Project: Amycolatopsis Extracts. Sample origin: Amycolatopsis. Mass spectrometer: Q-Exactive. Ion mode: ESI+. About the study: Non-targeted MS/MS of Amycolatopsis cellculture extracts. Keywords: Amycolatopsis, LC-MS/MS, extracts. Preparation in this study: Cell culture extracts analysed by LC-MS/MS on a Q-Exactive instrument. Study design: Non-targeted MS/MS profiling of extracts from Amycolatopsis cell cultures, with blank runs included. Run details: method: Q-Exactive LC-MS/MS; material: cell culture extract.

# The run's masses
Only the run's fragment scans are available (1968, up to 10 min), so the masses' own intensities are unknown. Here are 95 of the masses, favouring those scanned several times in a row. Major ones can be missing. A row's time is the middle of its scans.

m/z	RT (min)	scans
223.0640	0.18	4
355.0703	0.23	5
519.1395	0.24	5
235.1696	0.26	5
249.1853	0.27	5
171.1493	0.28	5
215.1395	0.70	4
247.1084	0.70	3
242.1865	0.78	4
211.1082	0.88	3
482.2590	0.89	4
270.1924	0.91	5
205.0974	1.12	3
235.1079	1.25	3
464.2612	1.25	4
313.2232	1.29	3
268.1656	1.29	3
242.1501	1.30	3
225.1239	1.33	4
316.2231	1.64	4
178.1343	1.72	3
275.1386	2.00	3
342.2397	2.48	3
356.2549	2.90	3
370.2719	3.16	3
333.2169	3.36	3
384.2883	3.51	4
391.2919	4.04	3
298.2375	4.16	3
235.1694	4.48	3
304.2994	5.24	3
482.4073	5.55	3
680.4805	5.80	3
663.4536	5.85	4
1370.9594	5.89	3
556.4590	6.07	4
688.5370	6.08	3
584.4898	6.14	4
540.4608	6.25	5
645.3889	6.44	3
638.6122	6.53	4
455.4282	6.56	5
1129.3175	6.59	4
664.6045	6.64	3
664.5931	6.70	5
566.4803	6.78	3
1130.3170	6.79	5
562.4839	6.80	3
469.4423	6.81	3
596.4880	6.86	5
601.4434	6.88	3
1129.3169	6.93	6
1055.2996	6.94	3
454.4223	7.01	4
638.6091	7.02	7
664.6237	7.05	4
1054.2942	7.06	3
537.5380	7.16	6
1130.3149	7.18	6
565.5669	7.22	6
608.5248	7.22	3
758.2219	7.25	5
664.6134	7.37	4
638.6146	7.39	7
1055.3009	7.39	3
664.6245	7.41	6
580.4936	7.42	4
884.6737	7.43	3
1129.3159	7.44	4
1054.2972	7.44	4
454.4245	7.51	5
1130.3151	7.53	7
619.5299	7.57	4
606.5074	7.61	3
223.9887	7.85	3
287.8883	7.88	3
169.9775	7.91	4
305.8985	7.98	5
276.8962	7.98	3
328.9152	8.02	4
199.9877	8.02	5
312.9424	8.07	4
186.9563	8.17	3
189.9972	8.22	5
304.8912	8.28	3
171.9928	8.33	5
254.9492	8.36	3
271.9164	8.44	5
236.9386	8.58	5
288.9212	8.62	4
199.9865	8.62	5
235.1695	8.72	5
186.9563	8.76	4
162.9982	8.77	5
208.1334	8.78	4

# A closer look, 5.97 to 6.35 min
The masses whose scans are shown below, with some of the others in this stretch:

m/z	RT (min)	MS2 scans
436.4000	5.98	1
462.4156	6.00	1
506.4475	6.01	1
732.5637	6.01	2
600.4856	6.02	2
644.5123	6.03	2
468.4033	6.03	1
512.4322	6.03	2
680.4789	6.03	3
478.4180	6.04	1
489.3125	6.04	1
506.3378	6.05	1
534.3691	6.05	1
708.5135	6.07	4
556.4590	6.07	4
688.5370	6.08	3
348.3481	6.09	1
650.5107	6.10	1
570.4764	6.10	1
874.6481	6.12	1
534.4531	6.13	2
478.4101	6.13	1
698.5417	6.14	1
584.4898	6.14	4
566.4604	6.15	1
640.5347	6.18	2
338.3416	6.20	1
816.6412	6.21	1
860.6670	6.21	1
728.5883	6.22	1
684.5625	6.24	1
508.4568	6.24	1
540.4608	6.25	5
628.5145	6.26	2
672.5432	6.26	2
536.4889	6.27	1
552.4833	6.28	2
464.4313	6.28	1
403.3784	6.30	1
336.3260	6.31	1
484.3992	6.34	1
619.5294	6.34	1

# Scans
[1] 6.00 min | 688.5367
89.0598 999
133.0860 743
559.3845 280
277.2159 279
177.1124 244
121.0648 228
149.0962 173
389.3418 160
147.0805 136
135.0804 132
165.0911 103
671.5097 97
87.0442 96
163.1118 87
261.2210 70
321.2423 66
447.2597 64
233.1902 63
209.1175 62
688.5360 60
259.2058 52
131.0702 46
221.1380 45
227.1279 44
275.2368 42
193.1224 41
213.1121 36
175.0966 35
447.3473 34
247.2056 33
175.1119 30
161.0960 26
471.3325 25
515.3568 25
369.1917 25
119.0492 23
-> The ion is C38H74NO9+.
Peak formulas, by exact mass:
m/z 688.5360 C38H74NO9+ (precursor)
m/z 671.5097 C38H71O9+
m/z 559.3845 C30H55O9+
m/z 447.2597 C22H39O9+
m/z 321.2423 C20H33O3+
m/z 277.2159 C18H29O2+
m/z 275.2368 C19H31O+
m/z 261.2210 C18H29O+
m/z 259.2058 C18H27O+
m/z 233.1902 C16H25O+
m/z 227.1279 C12H19O4+
m/z 209.1175 C12H17O3+
m/z 193.1224 C12H17O2+
m/z 165.0911 C10H13O2+
m/z 163.1118 C11H15O+
m/z 149.0962 C10H13O+
m/z 147.0805 C10H11O+
m/z 135.0804 C9H11O+
m/z 131.0702 C6H11O3+
m/z 121.0648 C8H9O+
m/z 87.0442 C4H7O2+

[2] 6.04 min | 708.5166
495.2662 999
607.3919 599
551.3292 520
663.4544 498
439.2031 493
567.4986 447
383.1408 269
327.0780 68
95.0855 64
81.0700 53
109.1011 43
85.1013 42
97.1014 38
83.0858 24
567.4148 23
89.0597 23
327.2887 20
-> Losses from the precursor: C2H8NO4P to 567.4986. Small ions: 95.0855 C7H11+, 81.0700 C6H9+. No confident formula. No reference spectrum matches.

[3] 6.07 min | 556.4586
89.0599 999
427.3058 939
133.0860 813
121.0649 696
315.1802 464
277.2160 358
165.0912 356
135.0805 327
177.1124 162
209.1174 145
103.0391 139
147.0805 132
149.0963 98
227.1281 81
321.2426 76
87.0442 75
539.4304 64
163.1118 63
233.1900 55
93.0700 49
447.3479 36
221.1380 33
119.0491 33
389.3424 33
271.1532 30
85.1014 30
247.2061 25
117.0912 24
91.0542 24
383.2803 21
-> C32H62NO6+; most likely C32H58O6 as [M+NH4]+. No structure assigned.
Peak formulas, by exact mass:
m/z 539.4304 C32H59O6+
m/z 427.3058 C24H43O6+
m/z 315.1802 C16H27O6+
m/z 277.2160 C18H29O2+
m/z 233.1900 C16H25O+
m/z 227.1281 C12H19O4+
m/z 209.1174 C12H17O3+
m/z 165.0912 C10H13O2+
m/z 163.1118 C11H15O+
m/z 149.0963 C10H13O+
m/z 147.0805 C10H11O+
m/z 135.0805 C9H11O+
m/z 121.0649 C8H9O+
m/z 103.0391 C4H7O3+
m/z 93.0700 C7H9+
m/z 87.0442 C4H7O2+
Candidates for C32H58O6 [M+NH4]+, with the chance of each:
CC(C)(C)CC(C)(C)c1ccc(OCCOCCOCCOCCOCCO)c(C(C)(C)CC(C)(C)C)c1 (in silico) (6%)
CCCCCCCCOCCOCCOCCOCCOCCOc1ccc(C(C)(C)CC(C)(C)C)cc1 (in silico) (5%)
none of these (89%)

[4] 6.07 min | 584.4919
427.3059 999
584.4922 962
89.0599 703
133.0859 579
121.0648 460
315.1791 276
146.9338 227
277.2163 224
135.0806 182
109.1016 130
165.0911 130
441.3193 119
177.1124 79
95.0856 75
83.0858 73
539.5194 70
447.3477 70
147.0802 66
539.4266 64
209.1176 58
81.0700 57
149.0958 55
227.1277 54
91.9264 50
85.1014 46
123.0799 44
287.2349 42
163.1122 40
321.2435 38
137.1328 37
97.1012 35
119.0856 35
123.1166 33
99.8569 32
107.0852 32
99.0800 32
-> C34H66NO6+; most likely C34H62O6 as [M+NH4]+. No structure assigned.
Peak formulas, by exact mass:
m/z 584.4922 C34H66NO6+ (precursor)
m/z 441.3193 C25H45O6+
m/z 427.3059 C24H43O6+
m/z 315.1791 C16H27O6+
m/z 277.2163 C18H29O2+
m/z 227.1277 C12H19O4+
m/z 209.1176 C12H17O3+
m/z 165.0911 C10H13O2+
m/z 149.0958 C10H13O+
m/z 147.0802 C10H11O+
m/z 135.0806 C9H11O+
m/z 123.0799 C8H11O+
m/z 121.0648 C8H9O+
m/z 109.1016 C8H13+
m/z 95.0856 C7H11+
m/z 85.1014 C6H13+
m/z 83.0858 C6H11+
m/z 81.0700 C6H9+

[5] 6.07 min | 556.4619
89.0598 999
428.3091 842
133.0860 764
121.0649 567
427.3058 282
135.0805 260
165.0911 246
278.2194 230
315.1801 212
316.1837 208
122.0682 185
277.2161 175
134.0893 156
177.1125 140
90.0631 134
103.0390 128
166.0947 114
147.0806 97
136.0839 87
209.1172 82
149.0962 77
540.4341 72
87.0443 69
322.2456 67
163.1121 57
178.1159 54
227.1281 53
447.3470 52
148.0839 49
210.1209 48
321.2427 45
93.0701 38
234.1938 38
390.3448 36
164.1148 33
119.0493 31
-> Small ions: 163.1121 C11H15O+, 149.0962 C10H13O+, 133.0860 C6H13O3+, 121.0649 C8H9O+, 103.0390 C4H7O3+, 89.0598 C4H9O2+, 87.0443 C4H7O2+. Commonly read as 133.0860 (polyethylene glycol unit), 89.0598 (polyethylene glycol unit), though other structures fit. No confident formula. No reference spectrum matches.

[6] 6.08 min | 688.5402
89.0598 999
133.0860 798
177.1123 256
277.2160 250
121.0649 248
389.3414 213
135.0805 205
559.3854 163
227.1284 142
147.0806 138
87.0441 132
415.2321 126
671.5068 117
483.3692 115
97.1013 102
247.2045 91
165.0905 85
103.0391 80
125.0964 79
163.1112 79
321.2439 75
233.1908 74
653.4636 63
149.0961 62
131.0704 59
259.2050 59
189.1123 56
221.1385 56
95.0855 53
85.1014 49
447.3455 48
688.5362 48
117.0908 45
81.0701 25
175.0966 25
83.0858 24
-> C38H74NO9+; most likely C38H70O9 as [M+NH4]+. No structure assigned.
Peak formulas, by exact mass:
m/z 688.5362 C38H74NO9+ (precursor)
m/z 671.5068 C38H71O9+
m/z 559.3854 C30H55O9+
m/z 483.3692 C28H51O6+
m/z 321.2439 C20H33O3+
m/z 277.2160 C18H29O2+
m/z 259.2050 C18H27O+
m/z 233.1908 C16H25O+
m/z 227.1284 C12H19O4+
m/z 189.1123 C9H17O4+
m/z 165.0905 C10H13O2+
m/z 163.1112 C11H15O+
m/z 149.0961 C10H13O+
m/z 147.0806 C10H11O+
m/z 135.0805 C9H11O+
m/z 131.0704 C6H11O3+
m/z 125.0964 C8H13O+
m/z 121.0649 C8H9O+
m/z 117.0908 C6H13O2+
m/z 103.0391 C4H7O3+
m/z 97.1013 C7H13+
m/z 95.0855 C7H11+
m/z 87.0441 C4H7O2+
m/z 85.1014 C6H13+
Candidates for C38H70O9 [M+NH4]+, with the chance of each:
CCCCCCCCOCCOCCOCCOCCOCCOCCOCCOCCOc1ccc(CCCCCCCC)cc1 (7%)
CC(C)(C)CC(C)(C)c1ccc(OCCOCCOCCOCCOCCOCCOCCOCCO)c(C(C)(C)CC(C)(C)C)c1 (in silico) (5%)
none of these (88%)

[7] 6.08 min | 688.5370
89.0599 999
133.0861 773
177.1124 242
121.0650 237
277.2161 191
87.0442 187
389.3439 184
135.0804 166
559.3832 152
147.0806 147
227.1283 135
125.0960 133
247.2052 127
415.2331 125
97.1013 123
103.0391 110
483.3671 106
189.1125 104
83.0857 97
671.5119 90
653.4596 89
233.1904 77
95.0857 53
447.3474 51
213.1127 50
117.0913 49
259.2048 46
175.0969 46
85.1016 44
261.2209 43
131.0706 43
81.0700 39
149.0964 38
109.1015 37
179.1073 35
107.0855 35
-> C38H74NO9+; most likely C38H70O9 as [M+NH4]+. No structure assigned.
Peak formulas, by exact mass:
m/z 671.5119 C38H71O9+
m/z 559.3832 C30H55O9+
m/z 483.3671 C28H51O6+
m/z 277.2161 C18H29O2+
m/z 261.2209 C18H29O+
m/z 259.2048 C18H27O+
m/z 247.2052 C17H27O+
m/z 233.1904 C16H25O+
m/z 227.1283 C12H19O4+
m/z 213.1127 C11H17O4+
m/z 189.1125 C9H17O4+
m/z 175.0969 C8H15O4+
m/z 147.0806 C10H11O+
m/z 135.0804 C9H11O+
m/z 131.0706 C6H11O3+
m/z 125.0960 C8H13O+
m/z 121.0650 C8H9O+
m/z 117.0913 C6H13O2+
m/z 103.0391 C4H7O3+
m/z 97.1013 C7H13+
m/z 95.0857 C7H11+
m/z 87.0442 C4H7O2+
m/z 85.1016 C6H13+
m/z 83.0857 C6H11+
Candidates for C38H70O9 [M+NH4]+, with the chance of each:
CCCCCCCCOCCOCCOCCOCCOCCOCCOCCOCCOc1ccc(CCCCCCCC)cc1 (7%)
CC(C)(C)CC(C)(C)c1ccc(OCCOCCOCCOCCOCCOCCOCCOCCO)c(C(C)(C)CC(C)(C)C)c1 (in silico) (5%)
none of these (88%)

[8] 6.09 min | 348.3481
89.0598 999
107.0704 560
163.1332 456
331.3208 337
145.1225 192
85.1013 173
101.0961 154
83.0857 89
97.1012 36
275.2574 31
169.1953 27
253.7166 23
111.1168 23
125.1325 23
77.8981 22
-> C20H46NO3+; most likely C20H42O3 as [M+NH4]+. No structure assigned. Likely class: Organooxygen compounds.
Peak formulas, by exact mass:
m/z 331.3208 C20H43O3+
m/z 163.1332 C8H19O3+
m/z 145.1225 C8H17O2+
m/z 107.0704 C4H11O3+
m/z 101.0961 C6H13O+
m/z 85.1013 C6H13+
m/z 83.0857 C6H11+
Candidates for C20H42O3 [M+NH4]+, with the chance of each:
1-[2-(2-butoxyethoxy)ethoxy]dodecane, CCCCCCCCCCCCOCCOCCOCCCC (44%)
none of these (56%)

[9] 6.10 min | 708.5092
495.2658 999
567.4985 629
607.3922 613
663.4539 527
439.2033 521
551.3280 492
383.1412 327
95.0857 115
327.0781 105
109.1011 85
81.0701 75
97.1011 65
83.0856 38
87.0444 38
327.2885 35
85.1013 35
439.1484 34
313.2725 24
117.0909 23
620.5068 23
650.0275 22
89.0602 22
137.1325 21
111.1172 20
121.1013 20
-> Losses from the precursor: C2H7N to 663.4539. Formula candidates: C37H76NO7P2+, score 0.51. The first would be C37H75NO7P2 as [M+H]+. Under C37H76NO7P2+: fragments: 663.4539 C35H69O7P2+, 607.3922 C31H61O7P2+, 551.3280 C27H53O7P2+, 495.2658 C23H45O7P2+, 439.2033 C19H37O7P2+, 109.1011 C8H13+, 97.1011 C7H13+, 95.0857 C7H11+, 81.0701 C6H9+. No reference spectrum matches.

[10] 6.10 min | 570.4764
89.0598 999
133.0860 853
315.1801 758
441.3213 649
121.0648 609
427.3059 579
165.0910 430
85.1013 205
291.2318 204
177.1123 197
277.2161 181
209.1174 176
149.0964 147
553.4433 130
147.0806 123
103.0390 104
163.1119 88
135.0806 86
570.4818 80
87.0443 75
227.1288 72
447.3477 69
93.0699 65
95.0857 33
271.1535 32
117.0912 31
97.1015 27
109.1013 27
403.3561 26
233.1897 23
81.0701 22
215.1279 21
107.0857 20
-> C33H64NO6+; most likely C33H60O6 as [M+NH4]+. No structure assigned.
Peak formulas, by exact mass:
m/z 441.3213 C25H45O6+
m/z 427.3059 C24H43O6+
m/z 315.1801 C16H27O6+
m/z 291.2318 C19H31O2+
m/z 277.2161 C18H29O2+
m/z 227.1288 C12H19O4+
m/z 209.1174 C12H17O3+
m/z 165.0910 C10H13O2+
m/z 163.1119 C11H15O+
m/z 149.0964 C10H13O+
m/z 147.0806 C10H11O+
m/z 135.0806 C9H11O+
m/z 121.0648 C8H9O+
m/z 103.0390 C4H7O3+
m/z 93.0699 C7H9+
m/z 87.0443 C4H7O2+
m/z 85.1013 C6H13+

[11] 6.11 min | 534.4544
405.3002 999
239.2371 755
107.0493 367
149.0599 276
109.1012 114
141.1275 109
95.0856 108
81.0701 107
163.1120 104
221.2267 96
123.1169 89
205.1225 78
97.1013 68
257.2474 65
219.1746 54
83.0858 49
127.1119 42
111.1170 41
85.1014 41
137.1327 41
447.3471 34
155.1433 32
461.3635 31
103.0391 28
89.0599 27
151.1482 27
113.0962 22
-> Small ions: 163.1120 C11H15O+, 141.1275 C9H17O+, 123.1169 C9H15+, 109.1012 C8H13+, 107.0493 C7H7O+, 97.1013 C7H13+, 95.0856 C7H11+, 81.0701 C6H9+. Formula candidates: C33H60NO4+, score 0.41. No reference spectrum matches.

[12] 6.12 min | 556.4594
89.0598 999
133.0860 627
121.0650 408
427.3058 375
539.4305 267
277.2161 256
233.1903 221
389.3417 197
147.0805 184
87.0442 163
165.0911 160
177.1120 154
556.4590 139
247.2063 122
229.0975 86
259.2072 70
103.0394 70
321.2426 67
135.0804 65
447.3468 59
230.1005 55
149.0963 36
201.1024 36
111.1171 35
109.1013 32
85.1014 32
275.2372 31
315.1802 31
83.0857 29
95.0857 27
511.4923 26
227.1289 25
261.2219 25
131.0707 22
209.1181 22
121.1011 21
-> C32H62NO6+; most likely C32H58O6 as [M+NH4]+. No structure assigned.
Peak formulas, by exact mass:
m/z 556.4590 C32H62NO6+ (precursor)
m/z 539.4305 C32H59O6+
m/z 427.3058 C24H43O6+
m/z 277.2161 C18H29O2+
m/z 259.2072 C18H27O+
m/z 247.2063 C17H27O+
m/z 233.1903 C16H25O+
m/z 165.0911 C10H13O2+
m/z 147.0805 C10H11O+
m/z 135.0804 C9H11O+
m/z 121.0650 C8H9O+
m/z 103.0394 C4H7O3+
m/z 87.0442 C4H7O2+
Candidates for C32H58O6 [M+NH4]+, with the chance of each:
CC(C)(C)CC(C)(C)c1ccc(OCCOCCOCCOCCOCCO)c(C(C)(C)CC(C)(C)C)c1 (in silico) (6%)
CCCCCCCCOCCOCCOCCOCCOCCOc1ccc(C(C)(C)CC(C)(C)C)cc1 (in silico) (5%)
none of these (89%)

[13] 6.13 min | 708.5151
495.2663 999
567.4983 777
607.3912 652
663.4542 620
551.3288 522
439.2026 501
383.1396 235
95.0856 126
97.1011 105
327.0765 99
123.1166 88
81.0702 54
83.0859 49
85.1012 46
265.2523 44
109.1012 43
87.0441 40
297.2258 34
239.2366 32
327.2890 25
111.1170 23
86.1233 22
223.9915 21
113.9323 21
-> Losses from the precursor: C2H8NO4P to 567.4983. Small ions: 123.1166 C9H15+, 97.1011 C7H13+, 95.0856 C7H11+, 81.0702 C6H9+. No confident formula. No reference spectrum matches.

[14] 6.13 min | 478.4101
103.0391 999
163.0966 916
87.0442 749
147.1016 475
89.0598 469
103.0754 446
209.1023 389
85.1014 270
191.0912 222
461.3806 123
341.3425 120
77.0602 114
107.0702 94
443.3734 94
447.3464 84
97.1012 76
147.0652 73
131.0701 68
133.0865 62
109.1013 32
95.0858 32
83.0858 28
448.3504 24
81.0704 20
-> C26H56NO6+; most likely C26H52O6 as [M+NH4]+. No structure assigned.
Peak formulas, by exact mass:
m/z 443.3734 C26H51O5+
m/z 341.3425 C22H45O2+
m/z 209.1023 C8H17O6+
m/z 191.0912 C8H15O5+
m/z 163.0966 C7H15O4+
m/z 147.1016 C7H15O3+
m/z 147.0652 C6H11O4+
m/z 131.0701 C6H11O3+
m/z 107.0702 C4H11O3+
m/z 103.0754 C5H11O2+
m/z 103.0391 C4H7O3+
m/z 97.1012 C7H13+
m/z 87.0442 C4H7O2+
m/z 85.1014 C6H13+
m/z 77.0602 C3H9O2+
Candidates for C26H52O6 [M+NH4]+, with the chance of each:
2-[2-[2-(2-octadecoxyethoxy)ethoxy]ethoxy]acetic acid, CCCCCCCCCCCCCCCCCCOCCOCCOCCOCC(=O)O (23%)
none of these (77%)

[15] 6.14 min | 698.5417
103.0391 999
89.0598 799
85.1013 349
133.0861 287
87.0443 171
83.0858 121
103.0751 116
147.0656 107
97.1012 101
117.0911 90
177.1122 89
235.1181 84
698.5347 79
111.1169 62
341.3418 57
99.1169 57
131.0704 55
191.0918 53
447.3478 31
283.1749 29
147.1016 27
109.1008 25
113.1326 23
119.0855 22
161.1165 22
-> C36H76NO11+; most likely C36H72O11 as [M+NH4]+. No structure assigned. Likely class: Carboxylic acids and derivatives.
Peak formulas, by exact mass:
m/z 698.5347 C36H76NO11+ (precursor)
m/z 341.3418 C22H45O2+
m/z 235.1181 C10H19O6+
m/z 191.0918 C8H15O5+
m/z 177.1122 C8H17O4+
m/z 147.0656 C6H11O4+
m/z 133.0861 C6H13O3+
m/z 131.0704 C6H11O3+
m/z 117.0911 C6H13O2+
m/z 111.1169 C8H15+
m/z 103.0751 C5H11O2+
m/z 103.0391 C4H7O3+
m/z 99.1169 C7H15+
m/z 97.1012 C7H13+
m/z 89.0598 C4H9O2+
m/z 87.0443 C4H7O2+
m/z 85.1013 C6H13+
m/z 83.0858 C6H11+
Candidates for C36H72O11 [M+NH4]+, with the chance of each:
CCCCCCCCCCCCCCCCCCOCCOCCOCCOCCOCCOCCOCCOCCOCC(=O)O (49%)
none of these (51%)

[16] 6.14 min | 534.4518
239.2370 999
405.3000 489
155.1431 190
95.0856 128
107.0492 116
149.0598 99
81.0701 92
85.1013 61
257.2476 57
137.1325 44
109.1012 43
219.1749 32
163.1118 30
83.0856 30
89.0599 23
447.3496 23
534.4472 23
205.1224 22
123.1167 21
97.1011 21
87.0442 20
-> Level 4: C33H60NO4+.
Peak formulas, by exact mass:
m/z 534.4472 C33H60NO4+ (precursor)
m/z 405.3000 C25H41O4+
m/z 257.2476 C16H33O2+
m/z 239.2370 C16H31O+
m/z 155.1431 C10H19O+
m/z 149.0598 C9H9O2+
m/z 137.1325 C10H17+
m/z 109.1012 C8H13+
m/z 107.0492 C7H7O+
m/z 95.0856 C7H11+
m/z 85.1013 C6H13+
m/z 81.0701 C6H9+

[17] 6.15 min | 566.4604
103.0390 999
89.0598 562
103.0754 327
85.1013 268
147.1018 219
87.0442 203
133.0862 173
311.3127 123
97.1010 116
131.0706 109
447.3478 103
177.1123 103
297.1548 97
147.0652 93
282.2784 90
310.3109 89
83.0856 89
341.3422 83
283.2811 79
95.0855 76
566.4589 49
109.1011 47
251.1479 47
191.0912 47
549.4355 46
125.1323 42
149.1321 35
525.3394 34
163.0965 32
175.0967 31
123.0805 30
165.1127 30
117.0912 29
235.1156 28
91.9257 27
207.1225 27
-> C30H64NO8+; most likely C30H60O8 as [M+NH4]+. No structure assigned.
Peak formulas, by exact mass:
m/z 566.4589 C30H64NO8+ (precursor)
m/z 549.4355 C30H61O8+
m/z 341.3422 C22H45O2+
m/z 310.3109 C20H40NO+
m/z 297.1548 C12H25O8+
m/z 282.2784 C18H36NO+
m/z 251.1479 C11H23O6+
m/z 191.0912 C8H15O5+
m/z 147.1018 C7H15O3+
m/z 147.0652 C6H11O4+
m/z 131.0706 C6H11O3+
m/z 125.1323 C9H17+
m/z 109.1011 C8H13+
m/z 103.0754 C5H11O2+
m/z 103.0390 C4H7O3+
m/z 97.1010 C7H13+
m/z 95.0855 C7H11+
m/z 87.0442 C4H7O2+
m/z 85.1013 C6H13+
m/z 83.0856 C6H11+
Candidates for C30H60O8 [M+NH4]+, with the chance of each:
CCCCCCCCCCCCCCCCCCOCCOCCOCCOCCOCCOCC(=O)O (44%)
CC(C)CCCCCCCCCCCCCCCOCCOCCOCCOCCOCCOCC(=O)O (9%)
none of these (47%)

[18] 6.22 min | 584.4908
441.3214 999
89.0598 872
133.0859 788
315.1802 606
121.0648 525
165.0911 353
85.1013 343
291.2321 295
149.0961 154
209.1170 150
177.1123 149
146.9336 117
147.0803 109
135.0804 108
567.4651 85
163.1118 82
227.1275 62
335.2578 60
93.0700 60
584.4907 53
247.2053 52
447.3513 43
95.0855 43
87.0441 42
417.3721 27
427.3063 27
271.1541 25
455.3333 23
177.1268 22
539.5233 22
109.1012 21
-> C34H66NO6+; most likely C34H62O6 as [M+NH4]+. No structure assigned.
Peak formulas, by exact mass:
m/z 584.4907 C34H66NO6+ (precursor)
m/z 567.4651 C34H63O6+
m/z 441.3214 C25H45O6+
m/z 315.1802 C16H27O6+
m/z 291.2321 C19H31O2+
m/z 247.2053 C17H27O+
m/z 227.1275 C12H19O4+
m/z 209.1170 C12H17O3+
m/z 165.0911 C10H13O2+
m/z 163.1118 C11H15O+
m/z 149.0961 C10H13O+
m/z 147.0803 C10H11O+
m/z 135.0804 C9H11O+
m/z 121.0648 C8H9O+
m/z 95.0855 C7H11+
m/z 93.0700 C7H9+
m/z 87.0441 C4H7O2+
m/z 85.1013 C6H13+

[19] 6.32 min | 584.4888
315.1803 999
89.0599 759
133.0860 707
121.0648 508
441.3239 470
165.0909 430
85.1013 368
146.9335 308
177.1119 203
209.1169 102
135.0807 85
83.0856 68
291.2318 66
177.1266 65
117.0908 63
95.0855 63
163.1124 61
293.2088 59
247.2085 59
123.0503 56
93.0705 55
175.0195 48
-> C34H66NO6+; most likely C34H62O6 as [M+NH4]+. No structure assigned.
Peak formulas, by exact mass:
m/z 315.1803 C16H27O6+
m/z 291.2318 C19H31O2+
m/z 209.1169 C12H17O3+
m/z 177.1266 C12H17O+
m/z 165.0909 C10H13O2+
m/z 163.1124 C11H15O+
m/z 135.0807 C9H11O+
m/z 121.0648 C8H9O+
m/z 117.0908 C6H13O2+
m/z 95.0855 C7H11+
m/z 93.0705 C7H9+
m/z 85.1013 C6H13+
m/z 83.0856 C6H11+

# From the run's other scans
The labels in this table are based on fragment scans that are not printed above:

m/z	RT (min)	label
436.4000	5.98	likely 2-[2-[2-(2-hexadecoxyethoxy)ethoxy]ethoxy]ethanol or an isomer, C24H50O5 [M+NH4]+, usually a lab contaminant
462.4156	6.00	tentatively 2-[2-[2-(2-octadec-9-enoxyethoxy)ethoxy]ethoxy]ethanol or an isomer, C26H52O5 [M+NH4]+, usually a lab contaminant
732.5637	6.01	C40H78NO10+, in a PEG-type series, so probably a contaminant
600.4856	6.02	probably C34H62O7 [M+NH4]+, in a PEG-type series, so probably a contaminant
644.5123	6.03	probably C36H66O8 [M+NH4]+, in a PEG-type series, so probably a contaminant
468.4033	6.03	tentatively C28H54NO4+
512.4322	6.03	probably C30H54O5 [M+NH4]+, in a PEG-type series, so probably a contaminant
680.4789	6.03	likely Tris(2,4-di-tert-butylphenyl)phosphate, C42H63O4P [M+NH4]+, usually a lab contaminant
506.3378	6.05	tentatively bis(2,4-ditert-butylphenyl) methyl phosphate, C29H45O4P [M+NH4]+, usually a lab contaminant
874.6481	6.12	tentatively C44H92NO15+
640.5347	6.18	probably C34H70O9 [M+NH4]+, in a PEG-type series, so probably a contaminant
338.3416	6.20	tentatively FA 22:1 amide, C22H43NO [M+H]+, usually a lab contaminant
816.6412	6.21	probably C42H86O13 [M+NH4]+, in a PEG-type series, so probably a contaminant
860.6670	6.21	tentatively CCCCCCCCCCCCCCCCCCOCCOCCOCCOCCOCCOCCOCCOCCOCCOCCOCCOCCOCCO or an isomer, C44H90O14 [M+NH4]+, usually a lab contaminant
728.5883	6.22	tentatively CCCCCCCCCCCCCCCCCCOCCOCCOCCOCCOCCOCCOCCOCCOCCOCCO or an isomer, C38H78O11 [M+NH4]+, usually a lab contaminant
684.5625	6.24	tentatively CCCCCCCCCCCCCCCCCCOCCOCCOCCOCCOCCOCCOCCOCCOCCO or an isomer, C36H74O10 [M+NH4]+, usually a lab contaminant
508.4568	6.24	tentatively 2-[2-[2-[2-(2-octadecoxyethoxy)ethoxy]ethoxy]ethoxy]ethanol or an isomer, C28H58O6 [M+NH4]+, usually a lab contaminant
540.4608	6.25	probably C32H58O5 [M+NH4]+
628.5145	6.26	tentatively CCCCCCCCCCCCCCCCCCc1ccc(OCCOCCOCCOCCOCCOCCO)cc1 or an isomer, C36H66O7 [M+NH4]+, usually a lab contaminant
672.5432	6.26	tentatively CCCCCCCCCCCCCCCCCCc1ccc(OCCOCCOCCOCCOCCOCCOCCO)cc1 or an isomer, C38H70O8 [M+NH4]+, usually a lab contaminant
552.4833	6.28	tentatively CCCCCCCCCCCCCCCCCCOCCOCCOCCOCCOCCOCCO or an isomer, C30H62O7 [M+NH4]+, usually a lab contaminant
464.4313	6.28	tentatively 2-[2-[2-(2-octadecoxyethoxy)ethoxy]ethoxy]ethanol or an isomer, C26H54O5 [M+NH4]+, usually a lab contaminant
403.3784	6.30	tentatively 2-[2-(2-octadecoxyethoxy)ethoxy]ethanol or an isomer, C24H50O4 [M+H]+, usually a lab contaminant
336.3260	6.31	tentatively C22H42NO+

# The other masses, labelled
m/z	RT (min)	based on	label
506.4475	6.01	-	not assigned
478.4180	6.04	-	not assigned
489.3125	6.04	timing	probably [M+H]+ of the molecule that gives 506.3378 (tentatively bis(2,4-ditert-butylphenyl) methyl phosphate), usually a lab contaminant
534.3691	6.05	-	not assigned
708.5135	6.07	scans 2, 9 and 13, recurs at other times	not assigned (perhaps background, or a peak's tail)
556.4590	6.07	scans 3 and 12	probably C32H58O6 [M+NH4]+, in a PEG-type series, so probably a contaminant
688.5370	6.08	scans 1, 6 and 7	probably C38H70O9 [M+NH4]+, in a PEG-type series, so probably a contaminant
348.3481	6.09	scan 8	probably C20H42O3 [M+NH4]+
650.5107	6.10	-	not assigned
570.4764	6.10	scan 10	probably C33H60O6 [M+NH4]+
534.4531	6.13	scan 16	C33H60NO4+
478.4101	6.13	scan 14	probably C26H52O6 [M+NH4]+, in a PEG-type series, so probably a contaminant
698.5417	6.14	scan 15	probably C36H72O11 [M+NH4]+, in a PEG-type series, so probably a contaminant
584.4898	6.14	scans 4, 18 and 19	probably C34H62O6 [M+NH4]+
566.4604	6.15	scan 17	probably C30H60O8 [M+NH4]+, in a PEG-type series, so probably a contaminant
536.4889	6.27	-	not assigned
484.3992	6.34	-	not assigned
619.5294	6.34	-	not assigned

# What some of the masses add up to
- At 6.05 min, 2 masses probably come from one molecule, tentatively bis(2,4-ditert-butylphenyl) methyl phosphate (C29H45O4P), usually a lab contaminant: 506.3378 [M+NH4]+ and 489.3125 [M+H]+.